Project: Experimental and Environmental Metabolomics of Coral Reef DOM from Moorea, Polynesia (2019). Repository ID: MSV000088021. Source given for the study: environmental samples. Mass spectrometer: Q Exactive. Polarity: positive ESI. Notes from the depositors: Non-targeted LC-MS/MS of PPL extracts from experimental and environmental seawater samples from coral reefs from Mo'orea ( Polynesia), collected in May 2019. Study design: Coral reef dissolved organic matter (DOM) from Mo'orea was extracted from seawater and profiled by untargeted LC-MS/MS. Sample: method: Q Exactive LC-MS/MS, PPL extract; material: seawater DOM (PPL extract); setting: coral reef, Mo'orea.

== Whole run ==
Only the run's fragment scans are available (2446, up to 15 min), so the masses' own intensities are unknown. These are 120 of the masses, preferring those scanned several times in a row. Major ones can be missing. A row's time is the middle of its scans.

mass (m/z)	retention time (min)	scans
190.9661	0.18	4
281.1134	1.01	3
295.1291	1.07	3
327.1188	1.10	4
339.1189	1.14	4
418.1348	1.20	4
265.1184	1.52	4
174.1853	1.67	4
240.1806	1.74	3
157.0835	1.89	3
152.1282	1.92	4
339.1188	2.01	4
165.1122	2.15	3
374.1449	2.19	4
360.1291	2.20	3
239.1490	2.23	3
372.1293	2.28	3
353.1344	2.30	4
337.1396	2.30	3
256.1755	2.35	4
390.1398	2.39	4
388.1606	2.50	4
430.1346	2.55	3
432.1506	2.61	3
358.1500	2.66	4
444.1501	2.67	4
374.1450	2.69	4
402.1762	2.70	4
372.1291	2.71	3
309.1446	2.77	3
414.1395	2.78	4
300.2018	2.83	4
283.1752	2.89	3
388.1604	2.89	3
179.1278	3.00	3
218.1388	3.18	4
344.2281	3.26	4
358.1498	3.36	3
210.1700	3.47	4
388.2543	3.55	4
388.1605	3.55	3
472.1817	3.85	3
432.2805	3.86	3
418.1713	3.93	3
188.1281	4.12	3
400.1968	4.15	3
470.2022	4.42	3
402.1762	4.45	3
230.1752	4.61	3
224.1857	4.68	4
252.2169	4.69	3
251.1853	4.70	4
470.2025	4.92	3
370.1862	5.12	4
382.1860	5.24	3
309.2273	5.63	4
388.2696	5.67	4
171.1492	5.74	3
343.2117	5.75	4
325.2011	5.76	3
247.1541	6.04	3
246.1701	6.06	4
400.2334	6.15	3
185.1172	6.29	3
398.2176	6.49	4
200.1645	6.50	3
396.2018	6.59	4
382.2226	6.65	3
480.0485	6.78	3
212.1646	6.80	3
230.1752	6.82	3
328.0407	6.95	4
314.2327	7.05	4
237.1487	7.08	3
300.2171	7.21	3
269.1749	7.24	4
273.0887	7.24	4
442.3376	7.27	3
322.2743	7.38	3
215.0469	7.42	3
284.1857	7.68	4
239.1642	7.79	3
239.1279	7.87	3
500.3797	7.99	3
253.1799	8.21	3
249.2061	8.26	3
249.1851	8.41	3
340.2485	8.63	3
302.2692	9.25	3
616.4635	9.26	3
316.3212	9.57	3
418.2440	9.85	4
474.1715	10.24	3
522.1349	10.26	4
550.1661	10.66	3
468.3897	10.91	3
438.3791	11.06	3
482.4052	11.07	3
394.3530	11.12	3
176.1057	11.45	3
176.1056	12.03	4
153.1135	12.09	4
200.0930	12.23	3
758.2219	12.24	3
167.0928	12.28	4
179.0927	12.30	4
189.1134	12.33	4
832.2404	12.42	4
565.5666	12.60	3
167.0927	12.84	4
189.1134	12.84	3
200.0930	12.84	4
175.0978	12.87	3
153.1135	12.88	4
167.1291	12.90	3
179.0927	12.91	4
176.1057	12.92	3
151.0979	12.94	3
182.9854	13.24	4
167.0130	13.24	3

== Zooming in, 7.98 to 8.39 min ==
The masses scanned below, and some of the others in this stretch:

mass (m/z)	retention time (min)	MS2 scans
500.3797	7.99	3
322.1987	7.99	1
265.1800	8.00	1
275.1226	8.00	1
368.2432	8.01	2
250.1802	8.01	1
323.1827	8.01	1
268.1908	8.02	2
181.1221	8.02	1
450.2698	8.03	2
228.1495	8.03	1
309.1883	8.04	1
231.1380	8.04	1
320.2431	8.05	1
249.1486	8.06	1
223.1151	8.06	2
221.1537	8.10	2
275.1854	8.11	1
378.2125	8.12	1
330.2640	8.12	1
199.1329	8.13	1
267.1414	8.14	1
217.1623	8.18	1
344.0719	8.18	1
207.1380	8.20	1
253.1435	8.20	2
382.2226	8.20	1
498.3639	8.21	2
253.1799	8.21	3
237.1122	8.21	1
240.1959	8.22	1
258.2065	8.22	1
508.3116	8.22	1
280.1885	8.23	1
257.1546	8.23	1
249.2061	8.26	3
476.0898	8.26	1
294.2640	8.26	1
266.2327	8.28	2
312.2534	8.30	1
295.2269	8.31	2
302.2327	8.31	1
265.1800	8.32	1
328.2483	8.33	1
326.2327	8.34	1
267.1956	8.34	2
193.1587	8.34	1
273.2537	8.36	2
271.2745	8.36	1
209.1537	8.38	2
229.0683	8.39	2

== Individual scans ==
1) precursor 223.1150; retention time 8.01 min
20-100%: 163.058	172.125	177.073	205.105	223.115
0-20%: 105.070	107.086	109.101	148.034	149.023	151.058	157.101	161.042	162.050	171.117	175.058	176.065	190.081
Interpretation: Ion formula C13H19OS+; adduct and structure open. Estimated probability 1.00. Likely class: Thiophenols.
Peak assignments:
151.058: C9H11S+
157.101: C12H13+
163.058: C10H11S+
172.125: C13H16+•
176.065: C11H12S+•
177.073: C11H13S+
205.105: C13H17S+
223.115: C13H19OS+ (precursor)

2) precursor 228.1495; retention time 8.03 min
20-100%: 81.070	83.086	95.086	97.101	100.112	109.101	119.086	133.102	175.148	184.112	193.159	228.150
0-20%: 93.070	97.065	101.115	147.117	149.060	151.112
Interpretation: Best ion formula, uncertain: C14H18N3+. Estimated probability 0.76.
Peak assignments:
81.070: C6H9+
83.086: C6H11+
93.070: C7H9+
95.086: C7H11+
97.101: C7H13+
100.112: C6H14N+
109.101: C8H13+
119.086: C9H11+
133.102: C10H13+
147.117: C11H15+
184.112: C13H14N+
228.150: C14H18N3+ (precursor)

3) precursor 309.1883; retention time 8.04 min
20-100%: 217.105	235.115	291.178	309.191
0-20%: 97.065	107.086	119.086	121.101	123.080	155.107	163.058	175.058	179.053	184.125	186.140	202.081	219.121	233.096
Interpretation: Precursor loses H2O to 291.178. Low-mass fragments fit 155.107 C9H15O2+, 107.086 C8H11+. Ranked ion formulas (unconfirmed): C18H29O2S+, score 0.14.

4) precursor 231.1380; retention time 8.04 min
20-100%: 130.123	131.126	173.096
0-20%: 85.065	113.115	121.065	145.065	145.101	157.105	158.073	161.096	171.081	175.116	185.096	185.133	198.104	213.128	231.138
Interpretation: Ion formula C15H19O2+; adduct and structure open. Estimated probability 1.00.
Peak assignments:
173.096: C12H13O+
213.128: C15H17O+
231.138: C15H19O2+ (precursor)

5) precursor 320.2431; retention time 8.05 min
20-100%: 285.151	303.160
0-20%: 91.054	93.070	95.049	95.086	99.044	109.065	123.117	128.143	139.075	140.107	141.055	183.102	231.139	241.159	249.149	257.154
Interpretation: Best ion formula, uncertain: C16H34NO5+. Another ion of the same compound would help confirm this.

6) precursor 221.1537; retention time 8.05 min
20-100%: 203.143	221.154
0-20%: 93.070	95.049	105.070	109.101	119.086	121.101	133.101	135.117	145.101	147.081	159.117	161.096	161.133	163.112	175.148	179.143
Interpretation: Ion formula C14H21O2+; adduct and structure open. Estimated probability 0.99.
Peak assignments:
93.070: C7H9+
95.049: C6H7O+
105.070: C8H9+
109.101: C8H13+
119.086: C9H11+
121.101: C9H13+
133.101: C10H13+
135.117: C10H15+
145.101: C11H13+
147.081: C10H11O+
159.117: C12H15+
161.096: C11H13O+
161.133: C12H17+
163.112: C11H15O+
175.148: C13H19+
179.143: C12H19O+
203.143: C14H19O+
221.154: C14H21O2+ (precursor)

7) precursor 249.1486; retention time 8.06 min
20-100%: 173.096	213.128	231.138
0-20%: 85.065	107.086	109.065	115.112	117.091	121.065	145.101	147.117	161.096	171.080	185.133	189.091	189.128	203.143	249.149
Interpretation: Ion formula C15H21O3+; adduct and structure open. Estimated probability 1.00.
Peak assignments:
117.091: C6H13O2+
145.101: C11H13+
161.096: C11H13O+
173.096: C12H13O+
189.128: C13H17O+
203.143: C14H19O+
213.128: C15H17O+
231.138: C15H19O2+
249.149: C15H21O3+ (precursor)

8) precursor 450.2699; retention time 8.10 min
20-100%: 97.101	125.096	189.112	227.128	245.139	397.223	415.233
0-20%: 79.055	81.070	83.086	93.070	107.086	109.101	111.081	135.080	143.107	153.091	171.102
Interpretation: Best ion formula, uncertain: C21H40NO9+.
Peak assignments:
83.086: C6H11+
97.101: C7H13+
107.086: C8H11+
125.096: C8H13O+
153.091: C9H13O2+
171.102: C9H15O3+
189.112: C9H17O4+
227.128: C12H19O4+
245.139: C12H21O5+
397.223: C21H33O7+
415.233: C21H35O8+

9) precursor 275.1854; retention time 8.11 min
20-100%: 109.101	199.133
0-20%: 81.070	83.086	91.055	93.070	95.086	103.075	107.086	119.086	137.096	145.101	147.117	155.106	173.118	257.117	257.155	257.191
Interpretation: C14H27O5+; most likely C14H26O5 as [M+H]+. No structure assigned. Estimated probability 0.97.
Peak assignments:
95.086: C7H11+
103.075: C5H11O2+
109.101: C8H13+
199.133: C11H19O3+

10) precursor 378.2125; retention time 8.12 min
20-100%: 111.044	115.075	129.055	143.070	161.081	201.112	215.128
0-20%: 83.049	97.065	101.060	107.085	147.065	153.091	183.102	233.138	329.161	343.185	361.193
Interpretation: C17H32NO8+; most likely C17H28O8 as [M+NH4]+. No structure assigned. Estimated probability 1.00. Likely class: Carboxylic acids and derivatives.
Possible structures for C17H28O8 [M+NH4]+ (probability):
0.07 COC(=O)CCCCC(=O)OCCCCOC(=O)CCCCC(=O)O (in silico)
0.04 O=C(O)CCCCCC(=O)OCCCCOC(=O)CCCCC(=O)O (in silico)
0.89 none of these
Peak assignments:
83.049: C5H7O+
97.065: C6H9O+
101.060: C5H9O2+
111.044: C6H7O2+
115.075: C6H11O2+
129.055: C6H9O3+
143.070: C7H11O3+
147.065: C6H11O4+
161.081: C7H13O4+
183.102: C10H15O3+
201.112: C10H17O4+
215.128: C11H19O4+
233.138: C11H21O5+

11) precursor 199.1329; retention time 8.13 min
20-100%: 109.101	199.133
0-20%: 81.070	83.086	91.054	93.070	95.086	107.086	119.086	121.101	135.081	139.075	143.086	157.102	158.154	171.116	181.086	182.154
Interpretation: C11H19O3+; most likely C11H18O3 as [M+H]+. No structure assigned. Estimated probability 0.89.
Peak assignments:
81.070: C6H9+
83.086: C6H11+
91.054: C7H7+
93.070: C7H9+
95.086: C7H11+
107.086: C8H11+
109.101: C8H13+
119.086: C9H11+
121.101: C9H13+
135.081: C9H11O+
139.075: C8H11O2+
199.133: C11H19O3+ (precursor)

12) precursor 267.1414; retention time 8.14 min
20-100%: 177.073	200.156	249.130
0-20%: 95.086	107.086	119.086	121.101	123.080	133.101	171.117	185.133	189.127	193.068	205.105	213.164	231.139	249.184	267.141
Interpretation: Ion formula C15H23O2S+; adduct and structure open. Estimated probability 0.97.
Peak assignments:
95.086: C7H11+
107.086: C8H11+
119.086: C9H11+
121.101: C9H13+
123.080: C8H11O+
133.101: C10H13+
171.117: C13H15+
177.073: C11H13S+
185.133: C14H17+
189.127: C13H17O+
193.068: C11H13OS+
200.156: C15H20+•
205.105: C13H17S+
249.130: C15H21OS+
267.141: C15H23O2S+ (precursor)

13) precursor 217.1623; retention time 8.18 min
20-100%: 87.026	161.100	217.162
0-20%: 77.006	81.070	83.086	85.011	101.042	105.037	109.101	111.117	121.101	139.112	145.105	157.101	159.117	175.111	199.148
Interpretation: Precursor loses C4H8 to 161.100. Ranked ion formulas (unconfirmed): C12H25OS+, score 0.80. Top candidate: [M+H]+ of C12H24OS. Under C12H25OS+: fragments: 161.100 C8H17OS+, 145.105 C8H17S+, 111.117 C8H15+, 105.037 C4H9OS+, 87.026 C4H7S+.

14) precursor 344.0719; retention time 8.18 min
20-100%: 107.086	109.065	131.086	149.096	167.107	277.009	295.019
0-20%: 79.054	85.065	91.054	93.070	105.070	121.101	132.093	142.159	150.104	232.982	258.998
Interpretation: Low-mass fragments fit 142.159 C9H20N+, 131.086 C10H11+, 121.101 C9H13+, 109.065 C7H9O+, 107.086 C8H11+, 105.070 C8H9+, 93.070 C7H9+, 91.054 C7H7+, 85.065 C5H9O+, 79.054 C6H7+. Ranked ion formulas (unconfirmed): C15H19ClNO4S+, score 0.11.

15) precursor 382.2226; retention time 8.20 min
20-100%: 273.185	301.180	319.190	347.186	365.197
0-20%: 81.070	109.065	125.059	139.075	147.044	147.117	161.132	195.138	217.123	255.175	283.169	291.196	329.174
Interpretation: C20H32NO6+; most likely C20H28O6 as [M+NH4]+. No structure assigned. Estimated probability 0.98.
Peak assignments:
81.070: C6H9+
109.065: C7H9O+
125.059: C7H9O2+
139.075: C8H11O2+
147.044: C9H7O2+
147.117: C11H15+
161.132: C12H17+
195.138: C12H19O2+
217.123: C14H17O2+
255.175: C18H23O+
273.185: C18H25O2+
283.169: C19H23O2+
291.196: C18H27O3+
301.180: C19H25O3+
319.190: C19H27O4+
329.174: C20H25O4+
347.186: C20H27O5+
365.197: C20H29O6+

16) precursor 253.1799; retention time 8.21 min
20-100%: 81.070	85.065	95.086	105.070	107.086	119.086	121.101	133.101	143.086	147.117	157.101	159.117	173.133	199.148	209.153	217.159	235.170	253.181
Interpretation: C15H25O3+; most likely C15H24O3 as [M+H]+. No structure assigned. Estimated probability 0.83.
Peak assignments:
81.070: C6H9+
85.065: C5H9O+
95.086: C7H11+
105.070: C8H9+
107.086: C8H11+
119.086: C9H11+
121.101: C9H13+
133.101: C10H13+
147.117: C11H15+
157.101: C12H13+
159.117: C12H15+
173.133: C13H17+
199.148: C15H19+
209.153: C13H21O2+
217.159: C15H21O+
235.170: C15H23O2+
253.181: C15H25O3+ (precursor)

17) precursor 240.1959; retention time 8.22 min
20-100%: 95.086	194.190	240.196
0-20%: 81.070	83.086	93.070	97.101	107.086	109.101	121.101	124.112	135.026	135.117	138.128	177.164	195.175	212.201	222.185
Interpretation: Ion formula C14H26NO2+; adduct and structure open. Estimated probability 1.00.
Peak assignments:
81.070: C6H9+
83.086: C6H11+
93.070: C7H9+
95.086: C7H11+
97.101: C7H13+
107.086: C8H11+
109.101: C8H13+
121.101: C9H13+
124.112: C8H14N+
135.117: C10H15+
138.128: C9H16N+
177.164: C13H21+
194.190: C13H24N+
195.175: C13H23O+
212.201: C13H26NO+
222.185: C14H24NO+
240.196: C14H26NO2+ (precursor)

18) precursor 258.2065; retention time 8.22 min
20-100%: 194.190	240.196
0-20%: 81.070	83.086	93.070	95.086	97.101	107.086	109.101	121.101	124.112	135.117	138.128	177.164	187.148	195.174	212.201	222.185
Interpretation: C14H28NO3+; most likely C14H27NO3 as [M+H]+. No structure assigned. Estimated probability 1.00. Likely class: Fatty Acyls.
Possible structures for C14H27NO3 [M+H]+ (probability):
0.12 14-amino-14-oxotetradecanoic acid, NC(=O)CCCCCCCCCCCCC(=O)O (in silico)
0.06 14-amino-7-oxotetradecanoic acid, NCCCCCCCC(=O)CCCCCC(=O)O
0.82 none of these
Peak assignments:
81.070: C6H9+
83.086: C6H11+
95.086: C7H11+
97.101: C7H13+
109.101: C8H13+
121.101: C9H13+
135.117: C10H15+
138.128: C9H16N+
177.164: C13H21+
194.190: C13H24N+
195.174: C13H23O+
212.201: C13H26NO+
222.185: C14H24NO+
240.196: C14H26NO2+

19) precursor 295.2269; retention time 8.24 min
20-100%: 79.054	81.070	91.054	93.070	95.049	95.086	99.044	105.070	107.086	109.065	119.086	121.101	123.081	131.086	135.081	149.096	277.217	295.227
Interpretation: Ion formula C18H31O3+; adduct and structure open. Estimated probability 1.00.
Peak assignments:
79.054: C6H7+
81.070: C6H9+
91.054: C7H7+
93.070: C7H9+
95.049: C6H7O+
95.086: C7H11+
99.044: C5H7O2+
105.070: C8H9+
107.086: C8H11+
109.065: C7H9O+
119.086: C9H11+
121.101: C9H13+
123.081: C8H11O+
131.086: C10H11+
135.081: C9H11O+
149.096: C10H13O+
277.217: C18H29O2+
295.227: C18H31O3+ (precursor)

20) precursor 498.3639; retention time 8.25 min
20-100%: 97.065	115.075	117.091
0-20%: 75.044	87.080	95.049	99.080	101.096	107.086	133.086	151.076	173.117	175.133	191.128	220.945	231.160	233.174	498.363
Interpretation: C24H52NO9+; most likely C24H48O9 as [M+NH4]+. No structure assigned. Estimated probability 0.91.
Peak assignments:
97.065: C6H9O+
115.075: C6H11O2+
117.091: C6H13O2+
175.133: C9H19O3+
498.363: C24H52NO9+ (precursor)

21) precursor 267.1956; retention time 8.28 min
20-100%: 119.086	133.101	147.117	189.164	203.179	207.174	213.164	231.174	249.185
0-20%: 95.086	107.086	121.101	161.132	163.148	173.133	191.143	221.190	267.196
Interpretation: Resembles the [M+H-H2O]+ spectrum of 12,15-dihydroxy-7-methyl-8-oxabicyclo[11.3.0]hexadeca-2,10-dien-9-one (CC1CCCC=CC2CC(O)CC2C(O)C=CC(=O)O1, m/z 263.1642); the precursor differs by +H4. Ion formula C16H27O3+. The formula is firmer than the structure.
Peak assignments:
95.086: C7H11+
107.086: C8H11+
119.086: C9H11+
121.101: C9H13+
133.101: C10H13+
147.117: C11H15+
161.132: C12H17+
163.148: C12H19+
173.133: C13H17+
189.164: C14H21+
203.179: C15H23+
207.174: C14H23O+
213.164: C16H21+
221.190: C15H25O+
231.174: C16H23O+
249.185: C16H25O2+
267.196: C16H27O3+ (precursor)

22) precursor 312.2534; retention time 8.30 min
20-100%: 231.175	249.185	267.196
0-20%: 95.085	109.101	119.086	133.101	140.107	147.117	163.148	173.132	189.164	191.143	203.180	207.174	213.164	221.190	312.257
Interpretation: C18H34NO3+; most likely C18H30O3 as [M+NH4]+. No structure assigned. Estimated probability 0.88.
Peak assignments:
95.085: C7H11+
109.101: C8H13+
119.086: C9H11+
133.101: C10H13+
147.117: C11H15+
163.148: C12H19+
203.180: C15H23+
207.174: C14H23O+
213.164: C16H21+
221.190: C15H25O+
231.175: C16H23O+
249.185: C16H25O2+
267.196: C16H27O3+
312.257: C18H34NO3+ (precursor)

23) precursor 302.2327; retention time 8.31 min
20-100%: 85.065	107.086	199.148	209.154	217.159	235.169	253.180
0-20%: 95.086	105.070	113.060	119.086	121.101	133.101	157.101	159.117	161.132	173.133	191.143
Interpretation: Ion formula C16H32NO4+; adduct and structure open. Estimated probability 0.99.
Peak assignments:
85.065: C5H9O+
95.086: C7H11+
105.070: C8H9+
107.086: C8H11+
113.060: C6H9O2+
119.086: C9H11+
121.101: C9H13+
133.101: C10H13+
157.101: C12H13+
159.117: C12H15+
161.132: C12H17+
173.133: C13H17+
191.143: C13H19O+
199.148: C15H19+
209.154: C13H21O2+
217.159: C15H21O+
235.169: C15H23O2+
253.180: C15H25O3+

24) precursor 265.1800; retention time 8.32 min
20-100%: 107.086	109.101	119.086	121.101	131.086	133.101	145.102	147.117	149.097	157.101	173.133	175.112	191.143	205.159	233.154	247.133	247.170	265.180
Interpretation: Ion formula C16H25O3+; adduct and structure open. Estimated probability 1.00.
Peak assignments:
107.086: C8H11+
109.101: C8H13+
119.086: C9H11+
121.101: C9H13+
131.086: C10H11+
133.101: C10H13+
145.102: C11H13+
147.117: C11H15+
149.097: C10H13O+
173.133: C13H17+
175.112: C12H15O+
191.143: C13H19O+
205.159: C14H21O+
233.154: C15H21O2+
247.170: C16H23O2+
265.180: C16H25O3+ (precursor)

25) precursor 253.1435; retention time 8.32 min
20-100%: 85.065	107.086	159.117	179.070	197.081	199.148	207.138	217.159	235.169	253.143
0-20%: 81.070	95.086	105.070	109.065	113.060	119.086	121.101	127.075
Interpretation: C14H21O4+; most likely C14H20O4 as [M+H]+. No structure assigned. Estimated probability 0.93.
Peak assignments:
81.070: C6H9+
85.065: C5H9O+
95.086: C7H11+
105.070: C8H9+
107.086: C8H11+
109.065: C7H9O+
113.060: C6H9O2+
119.086: C9H11+
121.101: C9H13+
127.075: C7H11O2+
159.117: C12H15+
179.070: C10H11O3+
197.081: C10H13O4+
207.138: C13H19O2+
253.143: C14H21O4+ (precursor)

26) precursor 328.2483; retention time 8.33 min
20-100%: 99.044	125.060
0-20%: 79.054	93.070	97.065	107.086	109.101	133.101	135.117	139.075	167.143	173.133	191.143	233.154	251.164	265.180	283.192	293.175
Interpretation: Ion formula C18H34NO4+; adduct and structure open. Estimated probability 0.97.
Peak assignments:
79.054: C6H7+
93.070: C7H9+
97.065: C6H9O+
99.044: C5H7O2+
107.086: C8H11+
109.101: C8H13+
125.060: C7H9O2+
133.101: C10H13+
135.117: C10H15+
139.075: C8H11O2+
167.143: C11H19O+
173.133: C13H17+
233.154: C15H21O2+
251.164: C15H23O3+
265.180: C16H25O3+

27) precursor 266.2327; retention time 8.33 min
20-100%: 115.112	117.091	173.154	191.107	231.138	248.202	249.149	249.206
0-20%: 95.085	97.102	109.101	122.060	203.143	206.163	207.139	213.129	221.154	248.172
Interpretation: C13H32NO4+; most likely C13H28O4 as [M+NH4]+. No structure assigned.

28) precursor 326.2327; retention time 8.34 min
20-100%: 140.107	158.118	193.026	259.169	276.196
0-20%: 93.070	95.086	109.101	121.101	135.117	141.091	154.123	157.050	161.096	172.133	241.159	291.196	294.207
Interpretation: Ion formula C18H32NO4+; adduct and structure open. Estimated probability 1.00.
Peak assignments:
93.070: C7H9+
95.086: C7H11+
109.101: C8H13+
121.101: C9H13+
135.117: C10H15+
140.107: C8H14NO+
141.091: C8H13O2+
154.123: C9H16NO+
157.050: C7H9O4+
158.118: C8H16NO2+
161.096: C11H13O+
172.133: C9H18NO2+
241.159: C17H21O+
259.169: C17H23O2+
276.196: C17H26NO2+
291.196: C18H27O3+
294.207: C17H28NO3+

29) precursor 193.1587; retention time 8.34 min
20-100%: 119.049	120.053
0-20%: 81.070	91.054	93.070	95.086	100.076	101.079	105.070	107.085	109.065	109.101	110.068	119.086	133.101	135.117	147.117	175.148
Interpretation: Ion formula C13H21O+; adduct and structure open. May be an in-source fragment. Some main peaks are unassigned, so the spectrum may be mixed.

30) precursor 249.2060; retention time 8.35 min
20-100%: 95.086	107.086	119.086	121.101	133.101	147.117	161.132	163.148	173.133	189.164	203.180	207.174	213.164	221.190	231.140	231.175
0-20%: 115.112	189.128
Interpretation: Elutes with scan 27, and the two masses fit one molecule, C13H28O4, as [M+NH4]+ there and [M+H]+ here. That would make the ion C13H29O4+.

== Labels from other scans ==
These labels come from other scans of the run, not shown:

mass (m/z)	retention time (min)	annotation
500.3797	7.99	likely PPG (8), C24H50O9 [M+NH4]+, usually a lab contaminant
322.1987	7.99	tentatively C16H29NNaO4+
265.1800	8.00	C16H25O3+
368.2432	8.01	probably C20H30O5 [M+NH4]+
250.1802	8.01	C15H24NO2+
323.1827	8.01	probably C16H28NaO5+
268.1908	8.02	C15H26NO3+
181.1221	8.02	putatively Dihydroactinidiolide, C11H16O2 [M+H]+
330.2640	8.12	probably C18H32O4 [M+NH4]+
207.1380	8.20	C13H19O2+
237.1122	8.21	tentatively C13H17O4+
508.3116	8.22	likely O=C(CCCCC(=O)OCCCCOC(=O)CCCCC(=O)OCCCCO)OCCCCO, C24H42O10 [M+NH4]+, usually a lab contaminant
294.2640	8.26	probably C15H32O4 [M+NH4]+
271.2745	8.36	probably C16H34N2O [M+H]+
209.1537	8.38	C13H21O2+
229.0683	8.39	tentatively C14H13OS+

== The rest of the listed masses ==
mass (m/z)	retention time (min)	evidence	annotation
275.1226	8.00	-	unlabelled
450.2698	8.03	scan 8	tentatively C21H40NO9+
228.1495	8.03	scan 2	tentatively C14H18N3+
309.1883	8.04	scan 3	unlabelled
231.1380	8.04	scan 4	C15H19O2+
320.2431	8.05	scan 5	tentatively C16H34NO5+
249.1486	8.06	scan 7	C15H21O3+
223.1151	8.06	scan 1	C13H19OS+
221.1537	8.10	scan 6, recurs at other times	C14H21O2+ (perhaps background, or a peak's tail)
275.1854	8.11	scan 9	probably C14H26O5 [M+H]+
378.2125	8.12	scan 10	probably C17H28O8 [M+NH4]+
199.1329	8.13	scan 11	probably C11H18O3 [M+H]+
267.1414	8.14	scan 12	C15H23O2S+
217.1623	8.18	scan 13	unlabelled
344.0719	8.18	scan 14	unlabelled
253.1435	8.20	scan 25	probably C14H20O4 [M+H]+
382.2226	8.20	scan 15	probably C20H28O6 [M+NH4]+
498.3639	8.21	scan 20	probably C24H48O9 [M+NH4]+
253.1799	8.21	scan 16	probably C15H24O3 [M+H]+
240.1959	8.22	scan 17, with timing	probably [M+H-H2O]+ of the molecule that gives 258.2065 (C14H27NO3)
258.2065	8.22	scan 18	probably C14H27NO3 [M+H]+
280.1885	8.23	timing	probably [M+Na]+ of the molecule that gives 258.2065 (C14H27NO3)
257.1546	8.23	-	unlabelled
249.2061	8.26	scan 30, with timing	probably [M+H]+ of the molecule that gives 266.2327 (C13H28O4)
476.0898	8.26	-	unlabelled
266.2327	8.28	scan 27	probably C13H28O4 [M+NH4]+
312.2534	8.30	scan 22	probably C18H30O3 [M+NH4]+
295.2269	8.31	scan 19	C18H31O3+
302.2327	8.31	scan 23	C16H32NO4+
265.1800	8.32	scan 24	C16H25O3+
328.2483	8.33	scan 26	C18H34NO4+
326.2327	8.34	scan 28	C18H32NO4+
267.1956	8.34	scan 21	C16H27O3+
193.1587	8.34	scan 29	probably C13H21O+ (the spectrum may be mixed)
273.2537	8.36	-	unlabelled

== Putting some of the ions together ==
- At 8.22 min, 3 masses probably come from one molecule, C14H27NO3: 258.2065 [M+H]+, 280.1885 [M+Na]+ and 240.1959 [M+H-H2O]+.
- At 8.28 min, 2 masses probably come from one molecule, C13H28O4: 266.2327 [M+NH4]+ and 249.2061 [M+H]+.